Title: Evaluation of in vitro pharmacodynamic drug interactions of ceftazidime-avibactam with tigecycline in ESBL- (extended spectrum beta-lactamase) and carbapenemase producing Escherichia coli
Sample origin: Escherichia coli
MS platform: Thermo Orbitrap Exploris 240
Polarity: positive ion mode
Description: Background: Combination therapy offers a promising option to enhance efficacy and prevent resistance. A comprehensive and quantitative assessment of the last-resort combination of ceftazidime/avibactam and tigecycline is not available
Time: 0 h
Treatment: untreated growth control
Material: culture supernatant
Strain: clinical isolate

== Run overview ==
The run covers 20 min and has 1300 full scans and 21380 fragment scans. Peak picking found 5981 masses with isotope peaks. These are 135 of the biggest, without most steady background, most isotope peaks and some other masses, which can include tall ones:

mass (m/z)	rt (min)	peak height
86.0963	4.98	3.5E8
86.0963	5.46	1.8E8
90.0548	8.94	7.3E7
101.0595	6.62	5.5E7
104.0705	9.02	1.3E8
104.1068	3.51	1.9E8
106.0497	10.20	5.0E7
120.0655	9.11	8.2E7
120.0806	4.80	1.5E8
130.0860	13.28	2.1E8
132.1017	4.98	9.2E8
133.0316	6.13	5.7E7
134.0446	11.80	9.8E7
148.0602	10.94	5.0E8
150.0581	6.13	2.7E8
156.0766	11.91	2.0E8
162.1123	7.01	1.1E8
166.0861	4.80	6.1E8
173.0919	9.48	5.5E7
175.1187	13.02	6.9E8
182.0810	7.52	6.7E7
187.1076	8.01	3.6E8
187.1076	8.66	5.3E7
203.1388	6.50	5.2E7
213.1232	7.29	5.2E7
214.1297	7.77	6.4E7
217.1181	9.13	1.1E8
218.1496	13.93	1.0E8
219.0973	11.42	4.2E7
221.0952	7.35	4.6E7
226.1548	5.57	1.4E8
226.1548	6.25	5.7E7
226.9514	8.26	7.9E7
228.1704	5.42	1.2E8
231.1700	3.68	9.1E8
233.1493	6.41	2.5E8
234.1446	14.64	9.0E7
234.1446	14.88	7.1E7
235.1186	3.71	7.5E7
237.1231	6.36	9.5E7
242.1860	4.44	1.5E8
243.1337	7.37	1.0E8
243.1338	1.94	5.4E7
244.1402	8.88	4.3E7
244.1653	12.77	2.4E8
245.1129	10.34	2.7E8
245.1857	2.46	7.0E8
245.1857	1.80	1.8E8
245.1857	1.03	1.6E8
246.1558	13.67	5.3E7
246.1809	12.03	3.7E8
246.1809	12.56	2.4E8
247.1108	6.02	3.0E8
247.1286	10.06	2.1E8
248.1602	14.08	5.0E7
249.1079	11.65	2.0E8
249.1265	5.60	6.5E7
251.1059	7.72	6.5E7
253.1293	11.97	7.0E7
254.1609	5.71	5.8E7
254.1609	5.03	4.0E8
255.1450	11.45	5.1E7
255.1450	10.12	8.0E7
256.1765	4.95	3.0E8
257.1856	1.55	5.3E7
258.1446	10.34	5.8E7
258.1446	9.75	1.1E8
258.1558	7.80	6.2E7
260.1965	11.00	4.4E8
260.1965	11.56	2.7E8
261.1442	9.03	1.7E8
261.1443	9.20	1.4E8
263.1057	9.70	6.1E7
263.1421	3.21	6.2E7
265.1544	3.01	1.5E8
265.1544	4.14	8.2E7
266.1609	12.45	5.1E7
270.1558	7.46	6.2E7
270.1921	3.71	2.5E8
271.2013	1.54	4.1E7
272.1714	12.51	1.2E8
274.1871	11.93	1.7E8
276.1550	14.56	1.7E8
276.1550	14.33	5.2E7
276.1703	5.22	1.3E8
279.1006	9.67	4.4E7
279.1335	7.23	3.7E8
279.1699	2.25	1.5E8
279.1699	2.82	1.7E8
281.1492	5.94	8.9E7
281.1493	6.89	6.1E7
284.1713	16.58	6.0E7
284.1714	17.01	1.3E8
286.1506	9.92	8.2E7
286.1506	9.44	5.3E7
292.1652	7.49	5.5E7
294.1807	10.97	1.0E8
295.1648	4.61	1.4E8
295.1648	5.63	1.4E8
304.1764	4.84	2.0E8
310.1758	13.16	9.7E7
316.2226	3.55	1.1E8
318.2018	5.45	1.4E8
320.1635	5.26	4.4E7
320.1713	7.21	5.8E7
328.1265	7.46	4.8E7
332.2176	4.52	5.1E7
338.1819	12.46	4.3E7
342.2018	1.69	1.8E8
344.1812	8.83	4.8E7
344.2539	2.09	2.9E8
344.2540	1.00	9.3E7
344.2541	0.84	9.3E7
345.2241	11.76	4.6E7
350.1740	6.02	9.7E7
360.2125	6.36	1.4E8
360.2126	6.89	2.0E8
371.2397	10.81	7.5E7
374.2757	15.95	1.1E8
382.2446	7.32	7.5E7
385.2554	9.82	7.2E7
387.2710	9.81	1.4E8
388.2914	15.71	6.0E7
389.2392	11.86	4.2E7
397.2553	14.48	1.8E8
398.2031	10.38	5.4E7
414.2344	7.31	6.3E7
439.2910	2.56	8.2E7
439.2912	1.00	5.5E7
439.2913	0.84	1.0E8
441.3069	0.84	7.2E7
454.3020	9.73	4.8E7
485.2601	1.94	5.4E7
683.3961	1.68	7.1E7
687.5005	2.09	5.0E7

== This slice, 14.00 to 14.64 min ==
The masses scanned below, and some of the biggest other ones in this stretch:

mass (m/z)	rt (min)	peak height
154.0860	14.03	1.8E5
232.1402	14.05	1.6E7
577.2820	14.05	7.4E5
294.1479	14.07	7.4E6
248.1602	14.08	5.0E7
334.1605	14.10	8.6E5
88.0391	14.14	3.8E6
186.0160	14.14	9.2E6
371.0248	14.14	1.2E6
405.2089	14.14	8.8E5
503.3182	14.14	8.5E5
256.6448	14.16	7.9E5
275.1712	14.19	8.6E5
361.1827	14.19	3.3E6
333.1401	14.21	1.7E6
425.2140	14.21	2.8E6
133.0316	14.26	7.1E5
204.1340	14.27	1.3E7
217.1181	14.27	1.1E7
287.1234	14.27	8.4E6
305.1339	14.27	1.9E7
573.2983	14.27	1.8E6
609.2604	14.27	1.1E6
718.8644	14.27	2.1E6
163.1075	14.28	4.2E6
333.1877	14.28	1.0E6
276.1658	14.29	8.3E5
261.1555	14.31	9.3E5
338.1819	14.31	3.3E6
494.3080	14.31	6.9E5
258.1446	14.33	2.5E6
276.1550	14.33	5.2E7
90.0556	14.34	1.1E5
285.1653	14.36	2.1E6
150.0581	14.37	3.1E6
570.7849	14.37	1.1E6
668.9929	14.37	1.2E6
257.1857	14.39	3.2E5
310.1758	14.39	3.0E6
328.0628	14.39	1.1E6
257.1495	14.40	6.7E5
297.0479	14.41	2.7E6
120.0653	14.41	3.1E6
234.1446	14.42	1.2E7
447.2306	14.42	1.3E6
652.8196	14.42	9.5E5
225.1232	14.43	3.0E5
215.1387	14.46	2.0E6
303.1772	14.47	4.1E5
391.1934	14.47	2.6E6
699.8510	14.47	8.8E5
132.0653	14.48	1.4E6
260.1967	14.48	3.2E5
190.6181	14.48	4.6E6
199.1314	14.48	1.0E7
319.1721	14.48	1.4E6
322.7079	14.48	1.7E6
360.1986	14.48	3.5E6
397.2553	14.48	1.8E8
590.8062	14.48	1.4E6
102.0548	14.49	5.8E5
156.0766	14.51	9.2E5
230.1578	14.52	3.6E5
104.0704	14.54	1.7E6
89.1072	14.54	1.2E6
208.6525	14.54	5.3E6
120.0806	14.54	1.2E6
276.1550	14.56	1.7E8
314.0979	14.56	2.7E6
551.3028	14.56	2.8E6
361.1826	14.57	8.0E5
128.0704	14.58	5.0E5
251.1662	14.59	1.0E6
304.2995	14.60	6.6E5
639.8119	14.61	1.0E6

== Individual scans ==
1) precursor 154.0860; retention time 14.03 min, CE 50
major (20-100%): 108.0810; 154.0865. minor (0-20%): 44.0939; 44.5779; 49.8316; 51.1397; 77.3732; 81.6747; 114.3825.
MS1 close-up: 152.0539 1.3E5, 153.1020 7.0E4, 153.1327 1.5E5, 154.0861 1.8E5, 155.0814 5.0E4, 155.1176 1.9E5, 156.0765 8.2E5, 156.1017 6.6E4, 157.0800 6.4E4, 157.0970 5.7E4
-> Ion formula C8H12NO2+; adduct and structure open. A better scan would help confirm this.

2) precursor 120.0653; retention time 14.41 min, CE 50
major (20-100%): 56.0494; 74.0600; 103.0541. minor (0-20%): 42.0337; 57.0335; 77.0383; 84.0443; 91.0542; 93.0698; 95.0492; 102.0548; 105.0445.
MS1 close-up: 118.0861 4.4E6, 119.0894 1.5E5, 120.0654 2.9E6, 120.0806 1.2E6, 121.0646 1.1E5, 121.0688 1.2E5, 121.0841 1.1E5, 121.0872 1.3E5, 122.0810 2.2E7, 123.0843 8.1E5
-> Ion formula C4H10NO3+; adduct and structure open.
Peak assignments: 102.0548 = C4H8NO2+ (loss of H2O) | 84.0443 = C4H6NO+ (loss of 2 H2O) | 74.0600 = C3H8NO+ (loss of CH2O2) | 57.0335 = C3H5O+ (loss of CH5NO2) | 56.0494 = C3H6N+ (loss of CH2O2 + H2O)

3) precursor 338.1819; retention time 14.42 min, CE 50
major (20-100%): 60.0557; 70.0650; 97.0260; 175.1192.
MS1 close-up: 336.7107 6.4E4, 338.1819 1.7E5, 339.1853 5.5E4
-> [M+H]+ of C15H23N5O4; a weak lead is Arginyltyrosine, N=C(N)NCCCC(N)C(=O)NC(Cc1ccc(O)cc1)C(=O)O or something close to it. Class: Carboxylic acids and derivatives.
Possible structures for C15H23N5O4 [M+H]+ (probability): 22% Arginyltyrosine, N=C(N)NCCCC(N)C(=O)NC(Cc1ccc(O)cc1)C(=O)O | 3% Kyotorphin, N=C(N)NCCCC(NC(=O)C(N)Cc1ccc(O)cc1)C(=O)O | 75% none of these
Peak assignments: 175.1192 = C6H15N4O2+ | 70.0650 = C4H8N+

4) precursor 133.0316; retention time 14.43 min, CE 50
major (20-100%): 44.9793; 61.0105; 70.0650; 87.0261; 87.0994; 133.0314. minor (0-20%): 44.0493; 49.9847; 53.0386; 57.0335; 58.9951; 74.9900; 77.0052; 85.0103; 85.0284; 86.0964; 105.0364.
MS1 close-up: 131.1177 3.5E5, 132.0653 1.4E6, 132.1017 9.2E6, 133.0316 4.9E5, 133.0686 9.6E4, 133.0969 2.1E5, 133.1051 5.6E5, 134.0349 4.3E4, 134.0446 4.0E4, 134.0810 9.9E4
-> Mass differences fit CH2O2 to 87.0261. Small ions: 85.0284 C4H5O2+, 57.0335 C3H5O+, 53.0386 C4H5+. The spectrum may be mixed.

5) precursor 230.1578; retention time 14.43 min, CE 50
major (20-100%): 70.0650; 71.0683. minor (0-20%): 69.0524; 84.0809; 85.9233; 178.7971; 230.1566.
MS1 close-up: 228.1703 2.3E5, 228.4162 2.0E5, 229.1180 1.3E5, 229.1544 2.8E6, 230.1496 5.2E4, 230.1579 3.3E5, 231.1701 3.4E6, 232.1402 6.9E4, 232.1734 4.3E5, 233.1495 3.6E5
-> Ion formula C11H21N2O3+; adduct and structure open. The selected precursor is its M+1 isotope peak.

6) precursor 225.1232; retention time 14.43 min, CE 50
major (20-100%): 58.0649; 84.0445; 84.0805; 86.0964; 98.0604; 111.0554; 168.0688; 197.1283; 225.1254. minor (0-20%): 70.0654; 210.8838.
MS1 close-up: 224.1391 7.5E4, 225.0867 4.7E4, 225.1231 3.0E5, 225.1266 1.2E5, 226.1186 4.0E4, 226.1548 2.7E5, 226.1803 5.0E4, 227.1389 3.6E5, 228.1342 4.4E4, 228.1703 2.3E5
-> Mass differences fit CO to 197.1283. Small ions: 111.0554 C5H7N2O+, 98.0604 C5H8NO+, 86.0964 C5H12N+, 84.0805 C5H10N+, 84.0445 C4H6NO+, 70.0654 C4H8N+, 58.0649 C3H8N+. Often a marker: 86.0964 (leucine or isoleucine immonium), 84.0805 (lysine or pipecolate immonium), 84.0445 (glutamate or glutamine fragment); isomers are possible.

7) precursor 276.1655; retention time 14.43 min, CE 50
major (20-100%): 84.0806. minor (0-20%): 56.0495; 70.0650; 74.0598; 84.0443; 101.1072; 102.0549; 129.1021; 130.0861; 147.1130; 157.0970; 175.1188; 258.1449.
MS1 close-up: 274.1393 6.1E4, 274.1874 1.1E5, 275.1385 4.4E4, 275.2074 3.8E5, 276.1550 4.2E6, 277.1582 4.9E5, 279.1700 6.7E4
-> Ion C10H22N5O4+, likely [M+H]+ of C10H21N5O4; structure open. Class: Carboxylic acids and derivatives. A better scan would help confirm this. The spectrum may be mixed.
Peak assignments: 147.1130 = C6H15N2O2+ | 130.0861 = C6H12NO2+ | 129.1021 = C6H13N2O+ | 102.0549 = C4H8NO2+ | 84.0806 = C5H10N+ | 84.0443 = C4H6NO+ | 56.0495 = C3H6N+

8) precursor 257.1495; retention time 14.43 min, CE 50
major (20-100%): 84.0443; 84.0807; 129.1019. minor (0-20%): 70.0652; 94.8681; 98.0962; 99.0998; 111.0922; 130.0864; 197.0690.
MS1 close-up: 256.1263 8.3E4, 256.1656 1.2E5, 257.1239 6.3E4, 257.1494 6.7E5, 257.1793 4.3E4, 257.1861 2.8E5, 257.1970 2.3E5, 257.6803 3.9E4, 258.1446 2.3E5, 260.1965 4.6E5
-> Ion C12H21N2O4+, likely [M+H]+ of C12H20N2O4; structure open. A better scan would help confirm this.
Possible structures for C12H20N2O4 [M+H]+ (probability): 9% CCC(C)C(NC(=O)CN1CCCC1=O)C(=O)O | 5% CC(C)CC(NC(=O)C1CCCN1C=O)C(=O)O (in silico) | 5% CCC(C)C(NC(=O)C1CCCN1C=O)C(=O)O (in silico) | 3% CC(C)CC(NC(=O)CN1CCCC1=O)C(=O)O | 78% none of these
Peak assignments: 130.0864 = C6H12NO2+ | 129.1019 = C6H13N2O+ | 111.0922 = C6H11N2+ | 98.0962 = C6H12N+ | 84.0807 = C5H10N+ | 84.0443 = C4H6NO+ | 70.0652 = C4H8N+

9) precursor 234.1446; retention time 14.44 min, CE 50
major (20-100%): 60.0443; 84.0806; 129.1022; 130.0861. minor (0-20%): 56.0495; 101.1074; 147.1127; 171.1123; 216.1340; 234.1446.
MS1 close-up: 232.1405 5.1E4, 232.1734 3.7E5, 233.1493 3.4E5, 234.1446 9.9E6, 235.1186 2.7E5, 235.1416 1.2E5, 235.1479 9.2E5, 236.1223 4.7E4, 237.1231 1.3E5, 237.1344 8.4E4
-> Likely Seryl-lysine, NCCCCC(NC(=O)C(N)CO)C(=O)O or a close isomer (C9H19N3O4, [M+H]+). Class: Carboxylic acids and derivatives.
Peak assignments: 234.1446 = precursor | 147.1127 = C6H15N2O2+ (loss of C3H5NO2) | 130.0861 = C6H12NO2+ | 129.1022 = C6H13N2O+ | 84.0806 = C5H10N+ | 60.0443 = C2H6NO+

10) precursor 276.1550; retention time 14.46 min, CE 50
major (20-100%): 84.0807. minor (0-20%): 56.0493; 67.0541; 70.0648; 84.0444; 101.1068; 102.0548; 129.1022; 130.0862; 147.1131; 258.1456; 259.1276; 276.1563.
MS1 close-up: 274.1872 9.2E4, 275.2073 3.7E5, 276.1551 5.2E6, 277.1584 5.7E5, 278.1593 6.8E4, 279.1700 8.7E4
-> [M+H]+ of C11H21N3O5; a weak lead is lysylglutamic acid, NCCCCC(N)C(=O)NC(CCC(=O)O)C(=O)O or something close to it.
Peak assignments: 276.1563 = precursor | 130.0862 = C6H12NO2+ | 129.1022 = C6H13N2O+ | 84.0807 = C5H10N+ | 84.0444 = C4H6NO+ | 56.0493 = C3H6N+

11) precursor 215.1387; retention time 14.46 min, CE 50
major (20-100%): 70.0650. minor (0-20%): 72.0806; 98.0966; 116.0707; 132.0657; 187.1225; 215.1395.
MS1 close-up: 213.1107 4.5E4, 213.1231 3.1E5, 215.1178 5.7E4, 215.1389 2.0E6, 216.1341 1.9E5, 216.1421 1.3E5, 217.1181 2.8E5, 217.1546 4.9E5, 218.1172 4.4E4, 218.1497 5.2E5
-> Ion formula C10H19N2O3+; adduct and structure open. Class: Carboxylic acids and derivatives. May be an in-source fragment.
Peak assignments: 215.1395 = precursor | 70.0650 = C4H8N+

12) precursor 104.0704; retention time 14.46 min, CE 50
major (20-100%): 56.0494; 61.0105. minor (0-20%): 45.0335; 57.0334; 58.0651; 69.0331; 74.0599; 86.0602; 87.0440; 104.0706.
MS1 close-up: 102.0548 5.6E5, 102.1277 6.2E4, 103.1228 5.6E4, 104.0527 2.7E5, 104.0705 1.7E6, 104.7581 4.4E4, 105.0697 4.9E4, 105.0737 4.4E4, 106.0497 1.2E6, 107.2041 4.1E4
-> Ion C4H10NO2+, likely [M+H]+ of C4H9NO2; structure open.
Possible structures for C4H9NO2 [M+H]+ (probability): 11% (3-aminooxetan-3-yl)methanol, NC1(CO)COC1 | 89% none of these
Peak assignments: 104.0706 = precursor | 87.0440 = C4H7O2+ (loss of NH3) | 86.0602 = C4H8NO+ (loss of H2O) | 74.0599 = C3H8NO+ (loss of CH2O) | 58.0651 = C3H8N+ (loss of CH2O2) | 57.0334 = C3H5O+ (loss of CH5NO) | 56.0494 = C3H6N+ (loss of CH4O2) | 45.0335 = C2H5O+ (loss of C2H5NO)

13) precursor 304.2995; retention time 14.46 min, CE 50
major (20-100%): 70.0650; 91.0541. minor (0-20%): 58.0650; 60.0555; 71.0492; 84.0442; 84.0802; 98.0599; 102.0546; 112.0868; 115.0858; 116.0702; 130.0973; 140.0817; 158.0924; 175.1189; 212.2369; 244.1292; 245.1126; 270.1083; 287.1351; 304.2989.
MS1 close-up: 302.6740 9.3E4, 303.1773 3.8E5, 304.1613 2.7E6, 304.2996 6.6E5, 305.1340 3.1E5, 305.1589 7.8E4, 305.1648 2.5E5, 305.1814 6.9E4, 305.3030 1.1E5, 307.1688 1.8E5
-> [M]+ of C21H38N; a weak lead is Benzododecinium, CCCCCCCCCCCC[N+](C)(C)Cc1ccccc1 or something close to it. The spectrum may be mixed.
Peak assignments: 304.2989 = precursor | 212.2369 = C14H30N+ (loss of C7H8) | 91.0541 = C7H7+ | 70.0650 = C4H8N+ | 58.0650 = C3H8N+

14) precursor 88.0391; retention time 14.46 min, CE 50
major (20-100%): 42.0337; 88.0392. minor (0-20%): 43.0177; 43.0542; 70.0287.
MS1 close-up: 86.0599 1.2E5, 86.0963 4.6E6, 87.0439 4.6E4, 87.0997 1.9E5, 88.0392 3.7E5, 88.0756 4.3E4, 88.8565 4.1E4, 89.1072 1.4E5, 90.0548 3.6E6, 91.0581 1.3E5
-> Ion formula C3H6NO2+; adduct and structure open. May be an in-source fragment.
Peak assignments: 88.0392 = precursor | 70.0287 = C3H4NO+ (loss of H2O) | 43.0177 = C2H3O+ (loss of CH3NO) | 42.0337 = C2H4N+ (loss of CH2O2)

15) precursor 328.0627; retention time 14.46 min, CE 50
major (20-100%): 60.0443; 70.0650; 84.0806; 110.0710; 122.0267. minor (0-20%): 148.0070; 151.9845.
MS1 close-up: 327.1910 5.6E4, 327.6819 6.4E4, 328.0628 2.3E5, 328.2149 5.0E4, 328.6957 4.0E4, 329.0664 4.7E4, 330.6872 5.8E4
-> Ion C9H18N3O6S2+, likely [M+H]+ of C9H17N3O6S2; structure open. A better scan would help confirm this.
Possible structures for C9H17N3O6S2 [M+H]+ (probability): 15% NC(CSSCC(NC(=O)C(N)CO)C(=O)O)C(=O)O (in silico) | 3% NC(CSSC(C(=O)C(N)CO)C(N)C(=O)O)C(=O)O | 3% NC(CSSCC(N)C(=O)NC(CO)C(=O)O)C(=O)O (in silico) | 79% none of these
Peak assignments: 148.0070 = C4H6NO3S+ | 122.0267 = C3H8NO2S+ | 110.0710 = C5H8N3+ | 84.0806 = C5H10N+ | 70.0650 = C4H8N+ | 60.0443 = C2H6NO+

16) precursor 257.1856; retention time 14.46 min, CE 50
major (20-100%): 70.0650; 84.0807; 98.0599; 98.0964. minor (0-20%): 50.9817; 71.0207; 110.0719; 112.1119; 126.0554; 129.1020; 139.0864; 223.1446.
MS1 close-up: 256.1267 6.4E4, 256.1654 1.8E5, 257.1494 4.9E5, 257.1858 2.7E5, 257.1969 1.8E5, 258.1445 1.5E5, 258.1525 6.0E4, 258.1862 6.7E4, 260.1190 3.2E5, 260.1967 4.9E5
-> Ion formula C13H25N2O3+; adduct and structure open.
Peak assignments: 223.1446 = C12H19N2O2+ | 139.0864 = C7H11N2O+ | 129.1020 = C6H13N2O+ | 126.0554 = C6H8NO2+ | 112.1119 = C7H14N+ | 98.0964 = C6H12N+ | 98.0599 = C5H8NO+ | 84.0807 = C5H10N+ | 70.0650 = C4H8N+

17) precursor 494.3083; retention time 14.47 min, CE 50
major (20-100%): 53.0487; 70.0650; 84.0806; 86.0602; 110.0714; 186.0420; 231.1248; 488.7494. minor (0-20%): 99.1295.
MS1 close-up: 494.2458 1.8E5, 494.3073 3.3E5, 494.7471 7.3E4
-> Ion C23H40N7O5+, likely [M+H]+ of C23H39N7O5; structure open.
Possible structures for C23H39N7O5 [M+H]+ (probability): 6% CCC(C)C(NC(=O)C1CCCN1C(=O)C(Cc1cnc[nH]1)NC(=O)C(N)CCCCN)C(=O)O (in silico) | 6% CC(C)CC(NC(=O)C1CCCN1C(=O)C(Cc1cnc[nH]1)NC(=O)C(N)CCCCN)C(=O)O (in silico) | 88% none of these
Peak assignments: 186.0420 = C10H6N2O2+• | 110.0714 = C5H8N3+ | 86.0602 = C4H8NO+ | 84.0806 = C5H10N+ | 70.0650 = C4H8N+

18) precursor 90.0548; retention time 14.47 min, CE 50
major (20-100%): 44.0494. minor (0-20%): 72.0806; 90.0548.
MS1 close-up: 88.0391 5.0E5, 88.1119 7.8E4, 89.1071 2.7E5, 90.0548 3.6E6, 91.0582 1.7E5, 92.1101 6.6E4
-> Tentatively Alanine, CC(N)C(=O)O (C3H7NO2, [M+H]+).
Possible structures for C3H7NO2 [M+H]+ (probability): 51% Alanine, CC(N)C(=O)O | 13% Sarcosine, CNCC(=O)O | 36% none of these
Peak assignments: 90.0548 = precursor | 44.0494 = C2H6N+ (loss of CH2O2)

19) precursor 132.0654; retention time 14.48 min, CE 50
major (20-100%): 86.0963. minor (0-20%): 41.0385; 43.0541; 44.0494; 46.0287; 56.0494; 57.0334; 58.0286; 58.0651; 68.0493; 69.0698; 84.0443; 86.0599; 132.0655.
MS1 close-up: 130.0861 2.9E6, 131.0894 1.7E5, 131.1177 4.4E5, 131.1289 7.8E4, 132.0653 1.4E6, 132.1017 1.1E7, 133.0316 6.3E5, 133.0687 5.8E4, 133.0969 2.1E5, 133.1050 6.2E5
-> Ion formula C5H10NO3+; adduct and structure open. Much of the strong signal is not assigned to this ion. The spectrum may be mixed.

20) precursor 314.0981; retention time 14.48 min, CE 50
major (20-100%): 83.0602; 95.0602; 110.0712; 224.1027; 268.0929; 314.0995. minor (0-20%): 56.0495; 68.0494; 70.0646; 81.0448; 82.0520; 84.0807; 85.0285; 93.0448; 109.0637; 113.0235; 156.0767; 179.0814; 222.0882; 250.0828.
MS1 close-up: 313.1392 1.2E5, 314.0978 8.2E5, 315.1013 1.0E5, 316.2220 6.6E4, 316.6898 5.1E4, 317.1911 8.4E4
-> Ion C12H16N3O7+, likely [M+H]+ of C12H15N3O7; structure open. Class: Carboxylic acids and derivatives.
Peak assignments: 314.0995 = precursor | 268.0929 = C11H14N3O5+ (loss of CH2O2) | 250.0828 = C11H12N3O4+ (loss of CH2O2 + H2O) | 224.1027 = C10H14N3O3+ (loss of C2H2O4) | 179.0814 = C9H11N2O2+ | 156.0767 = C6H10N3O2+ | 113.0235 = C5H5O3+ | 110.0712 = C5H8N3+ | 109.0637 = C5H7N3+• | 95.0602 = C5H7N2+ | 93.0448 = C5H5N2+ | 85.0285 = C4H5O2+ | 84.0807 = C5H10N+ | 83.0602 = C4H7N2+ | 81.0448 = C4H5N2+ | 70.0646 = C4H8N+ | 68.0494 = C4H6N+ | 56.0495 = C3H6N+

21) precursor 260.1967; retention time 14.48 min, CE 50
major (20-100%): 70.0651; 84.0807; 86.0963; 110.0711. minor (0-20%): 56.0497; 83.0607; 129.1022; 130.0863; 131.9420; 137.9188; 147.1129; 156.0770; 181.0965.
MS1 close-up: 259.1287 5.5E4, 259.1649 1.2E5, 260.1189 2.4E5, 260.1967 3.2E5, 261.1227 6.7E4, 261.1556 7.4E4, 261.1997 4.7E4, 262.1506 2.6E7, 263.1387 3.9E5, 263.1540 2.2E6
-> Ion C12H26N3O3+, likely [M+H]+ of C12H25N3O3; structure open. Class: Carboxylic acids and derivatives.
Peak assignments: 147.1129 = C6H15N2O2+ | 130.0863 = C6H12NO2+ | 129.1022 = C6H13N2O+ | 110.0711 = C5H8N3+ | 86.0963 = C5H12N+ | 84.0807 = C5H10N+ | 83.0607 = C4H7N2+ | 70.0651 = C4H8N+

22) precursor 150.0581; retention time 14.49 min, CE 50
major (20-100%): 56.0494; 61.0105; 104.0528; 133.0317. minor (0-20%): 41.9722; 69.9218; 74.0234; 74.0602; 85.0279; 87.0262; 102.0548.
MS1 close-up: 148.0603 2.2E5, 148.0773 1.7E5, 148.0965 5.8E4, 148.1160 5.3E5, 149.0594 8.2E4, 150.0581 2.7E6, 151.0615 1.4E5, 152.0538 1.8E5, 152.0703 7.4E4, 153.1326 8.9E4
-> [M+H]+, C5H11NO2S, CSCCC(N)C(=O)O, Methionine [level 2].
Peak assignments: 133.0317 = C5H9O2S+ (loss of NH3) | 104.0528 = C4H10NS+ (loss of CH2O2) | 102.0548 = C4H8NO2+ (loss of CH4S) | 87.0262 = C4H7S+ (loss of CH5NO2) | 85.0279 = C4H5O2+ | 74.0602 = C3H8NO+ (loss of C2H4OS) | 74.0234 = C2H4NO2+ (loss of C3H8S) | 61.0105 = C2H5S+ (loss of C3H7NO2) | 56.0494 = C3H6N+ (loss of C2H6O2S)

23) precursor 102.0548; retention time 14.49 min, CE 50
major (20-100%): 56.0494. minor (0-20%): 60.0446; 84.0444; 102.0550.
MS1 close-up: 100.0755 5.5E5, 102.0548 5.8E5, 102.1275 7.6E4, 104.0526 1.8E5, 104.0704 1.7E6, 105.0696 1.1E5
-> Ion formula C4H8NO2+; adduct and structure open. May be an in-source fragment.
Peak assignments: 102.0550 = precursor | 84.0444 = C4H6NO+ (loss of H2O) | 56.0494 = C3H6N+ (loss of CH2O2)

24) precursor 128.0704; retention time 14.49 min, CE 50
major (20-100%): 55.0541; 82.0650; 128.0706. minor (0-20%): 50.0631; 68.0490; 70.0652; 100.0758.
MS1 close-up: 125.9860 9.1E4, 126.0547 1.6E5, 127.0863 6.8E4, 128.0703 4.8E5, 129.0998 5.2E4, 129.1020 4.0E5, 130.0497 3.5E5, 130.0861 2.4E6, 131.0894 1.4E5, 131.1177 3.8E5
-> Ion formula C6H10NO2+; adduct and structure open.
Peak assignments: 128.0706 = precursor | 100.0758 = C5H10NO+ (loss of CO) | 82.0650 = C5H8N+ (loss of CH2O2) | 70.0652 = C4H8N+ (loss of C2H2O2) | 55.0541 = C4H7+ (loss of C2H3NO2)

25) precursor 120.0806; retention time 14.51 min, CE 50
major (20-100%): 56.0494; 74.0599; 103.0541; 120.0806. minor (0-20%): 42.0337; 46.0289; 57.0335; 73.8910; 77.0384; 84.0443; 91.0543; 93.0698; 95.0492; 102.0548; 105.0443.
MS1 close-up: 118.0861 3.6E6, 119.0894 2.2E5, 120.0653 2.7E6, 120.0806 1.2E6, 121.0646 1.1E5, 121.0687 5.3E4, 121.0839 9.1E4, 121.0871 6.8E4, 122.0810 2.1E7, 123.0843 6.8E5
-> Ion formula C8H10N+; adduct and structure open. May be an in-source fragment.
Peak assignments: 120.0806 = precursor | 103.0541 = C8H7+ (loss of NH3) | 93.0698 = C7H9+ (loss of HCN) | 91.0543 = C7H7+ (loss of CH3N) | 77.0384 = C6H5+ (loss of C2H5N) | 56.0494 = C3H6N+ (loss of C5H4)

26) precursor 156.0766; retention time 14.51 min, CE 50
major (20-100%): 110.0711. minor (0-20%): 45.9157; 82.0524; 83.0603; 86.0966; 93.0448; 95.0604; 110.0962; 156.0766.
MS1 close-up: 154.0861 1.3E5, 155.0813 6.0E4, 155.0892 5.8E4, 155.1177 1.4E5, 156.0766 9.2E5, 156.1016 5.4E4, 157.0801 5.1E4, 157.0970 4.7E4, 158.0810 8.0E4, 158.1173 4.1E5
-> Putatively histidine (C6H9N3O2, [M+H]+): NC(Cc1cnc[nH]1)C(=O)O.
Peak assignments: 156.0766 = precursor | 110.0711 = C5H8N3+ histidine immonium | 95.0604 = C5H7N2+ (loss of CH3NO2) | 93.0448 = C5H5N2+ (loss of CH5NO2) | 83.0603 = C4H7N2+ (loss of C2H3NO2)

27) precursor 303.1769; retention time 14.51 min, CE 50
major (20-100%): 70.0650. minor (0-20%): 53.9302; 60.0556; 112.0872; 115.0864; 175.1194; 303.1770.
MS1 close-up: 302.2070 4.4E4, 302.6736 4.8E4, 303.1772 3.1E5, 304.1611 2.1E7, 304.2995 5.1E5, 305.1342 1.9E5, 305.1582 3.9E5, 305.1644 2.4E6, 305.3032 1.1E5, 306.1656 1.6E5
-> Ion formula C11H23N6O4+; adduct and structure open.
Peak assignments: 303.1770 = precursor | 175.1194 = C6H15N4O2+ | 115.0864 = C5H11N2O+ | 112.0872 = C5H10N3+ | 70.0650 = C4H8N+

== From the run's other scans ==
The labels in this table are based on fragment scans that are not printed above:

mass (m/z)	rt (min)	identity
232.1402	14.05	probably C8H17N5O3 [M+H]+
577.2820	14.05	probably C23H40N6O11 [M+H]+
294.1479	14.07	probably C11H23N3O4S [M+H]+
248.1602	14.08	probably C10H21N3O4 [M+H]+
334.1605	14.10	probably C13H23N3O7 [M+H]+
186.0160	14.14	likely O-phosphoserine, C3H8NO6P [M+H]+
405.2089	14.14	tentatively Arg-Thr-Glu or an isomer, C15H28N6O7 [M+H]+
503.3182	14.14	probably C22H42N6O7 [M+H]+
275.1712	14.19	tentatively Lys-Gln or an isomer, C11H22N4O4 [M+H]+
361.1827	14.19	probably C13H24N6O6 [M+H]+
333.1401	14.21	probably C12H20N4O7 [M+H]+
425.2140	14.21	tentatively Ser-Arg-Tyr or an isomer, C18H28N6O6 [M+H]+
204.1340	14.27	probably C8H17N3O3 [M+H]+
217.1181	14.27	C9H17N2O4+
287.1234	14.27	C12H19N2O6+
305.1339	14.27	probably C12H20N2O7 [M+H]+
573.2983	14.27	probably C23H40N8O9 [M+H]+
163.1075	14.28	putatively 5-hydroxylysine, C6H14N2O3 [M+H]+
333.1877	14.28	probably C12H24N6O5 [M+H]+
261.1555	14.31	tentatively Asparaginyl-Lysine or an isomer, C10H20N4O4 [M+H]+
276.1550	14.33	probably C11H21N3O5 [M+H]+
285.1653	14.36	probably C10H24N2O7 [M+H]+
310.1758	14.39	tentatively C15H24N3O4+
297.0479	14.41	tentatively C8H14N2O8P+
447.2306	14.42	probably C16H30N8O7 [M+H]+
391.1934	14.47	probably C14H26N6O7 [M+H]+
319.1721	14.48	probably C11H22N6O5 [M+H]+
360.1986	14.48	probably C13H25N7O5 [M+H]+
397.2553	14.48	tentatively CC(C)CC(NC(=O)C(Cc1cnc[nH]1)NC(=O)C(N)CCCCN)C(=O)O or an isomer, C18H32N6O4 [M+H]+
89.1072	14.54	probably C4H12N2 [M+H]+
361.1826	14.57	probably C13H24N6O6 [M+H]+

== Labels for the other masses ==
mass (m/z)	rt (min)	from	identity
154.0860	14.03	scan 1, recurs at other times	probably C8H12NO2+ (perhaps background, or a peak's tail)
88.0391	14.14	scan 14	C3H6NO2+
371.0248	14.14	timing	probably [2M+H]+ of the molecule that gives 186.0160 (likely O-phosphoserine)
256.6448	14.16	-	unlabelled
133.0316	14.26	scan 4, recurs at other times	unlabelled (perhaps background, or a peak's tail)
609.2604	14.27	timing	probably [2M+H]+ of the molecule that gives 305.1339 (C12H20N2O7)
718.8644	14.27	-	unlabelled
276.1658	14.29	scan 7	probably C10H21N5O4 [M+H]+ (the spectrum may be mixed)
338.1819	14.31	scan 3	tentatively Arginyltyrosine or an isomer, C15H23N5O4 [M+H]+
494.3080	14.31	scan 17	probably C23H39N7O5 [M+H]+
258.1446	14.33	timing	probably [M+H-H2O]+ of the molecule that gives 276.1550 (C11H21N3O5)
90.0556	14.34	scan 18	tentatively Alanine, C3H7NO2 [M+H]+
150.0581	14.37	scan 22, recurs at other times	putatively Methionine, C5H11NO2S [M+H]+ (perhaps background, or a peak's tail)
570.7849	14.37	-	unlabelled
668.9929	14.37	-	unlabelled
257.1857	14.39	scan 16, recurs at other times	C13H25N2O3+ (perhaps background, or a peak's tail)
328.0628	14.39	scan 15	probably C9H17N3O6S2 [M+H]+
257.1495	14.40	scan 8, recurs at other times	probably C12H20N2O4 [M+H]+ (perhaps background, or a peak's tail)
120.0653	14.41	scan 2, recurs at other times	C4H10NO3+ (perhaps background, or a peak's tail)
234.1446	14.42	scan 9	likely Seryl-lysine or an isomer, C9H19N3O4 [M+H]+
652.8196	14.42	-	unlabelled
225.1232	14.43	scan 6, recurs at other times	unlabelled (perhaps background, or a peak's tail)
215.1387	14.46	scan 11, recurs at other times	C10H19N2O3+ (perhaps background, or a peak's tail)
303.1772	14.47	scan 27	C11H23N6O4+
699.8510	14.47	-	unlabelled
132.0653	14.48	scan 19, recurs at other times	probably C5H10NO3+ (the spectrum may be mixed) (perhaps background, or a peak's tail)
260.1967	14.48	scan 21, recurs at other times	probably C12H25N3O3 [M+H]+ (perhaps background, or a peak's tail)
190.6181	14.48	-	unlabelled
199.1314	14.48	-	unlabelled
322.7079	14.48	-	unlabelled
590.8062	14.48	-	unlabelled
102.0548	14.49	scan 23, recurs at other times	C4H8NO2+ (perhaps background, or a peak's tail)
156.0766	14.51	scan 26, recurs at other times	putatively histidine, C6H9N3O2 [M+H]+ (perhaps background, or a peak's tail)
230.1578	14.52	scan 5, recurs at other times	perhaps an isotope peak of C11H21N2O3+ (perhaps background, or a peak's tail)
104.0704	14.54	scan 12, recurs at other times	probably C4H9NO2 [M+H]+ (perhaps background, or a peak's tail)
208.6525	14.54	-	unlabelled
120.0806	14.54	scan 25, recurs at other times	C8H10N+ (perhaps background, or a peak's tail)
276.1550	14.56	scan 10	tentatively lysylglutamic acid or an isomer, C11H21N3O5 [M+H]+
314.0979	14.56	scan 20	probably C12H15N3O7 [M+H]+
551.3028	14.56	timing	probably [2M+H]+ of the molecule that gives 276.1550 (tentatively lysylglutamic acid or an isomer)
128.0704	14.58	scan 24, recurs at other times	C6H10NO2+ (perhaps background, or a peak's tail)
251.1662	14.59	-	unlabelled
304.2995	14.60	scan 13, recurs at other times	tentatively Benzododecinium or an isomer, C21H38N [M]+ (the spectrum may be mixed), usually a lab contaminant (perhaps background, or a peak's tail)
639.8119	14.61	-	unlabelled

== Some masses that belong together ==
- At 14.14 min, 2 masses probably come from one molecule, likely O-phosphoserine (C3H8NO6P): 186.0160 [M+H]+ and 371.0248 [2M+H]+.
- At 14.27 min, 2 masses probably come from one molecule, C12H20N2O7: 305.1339 [M+H]+ and 609.2604 [2M+H]+.
- At 14.33 min, 2 masses probably come from one molecule, C11H21N3O5: 276.1550 [M+H]+ and 258.1446 [M+H-H2O]+.
- At 14.56 min, 2 masses probably come from one molecule, tentatively lysylglutamic acid or an isomer (C11H21N3O5): 276.1550 [M+H]+ and 551.3028 [2M+H]+.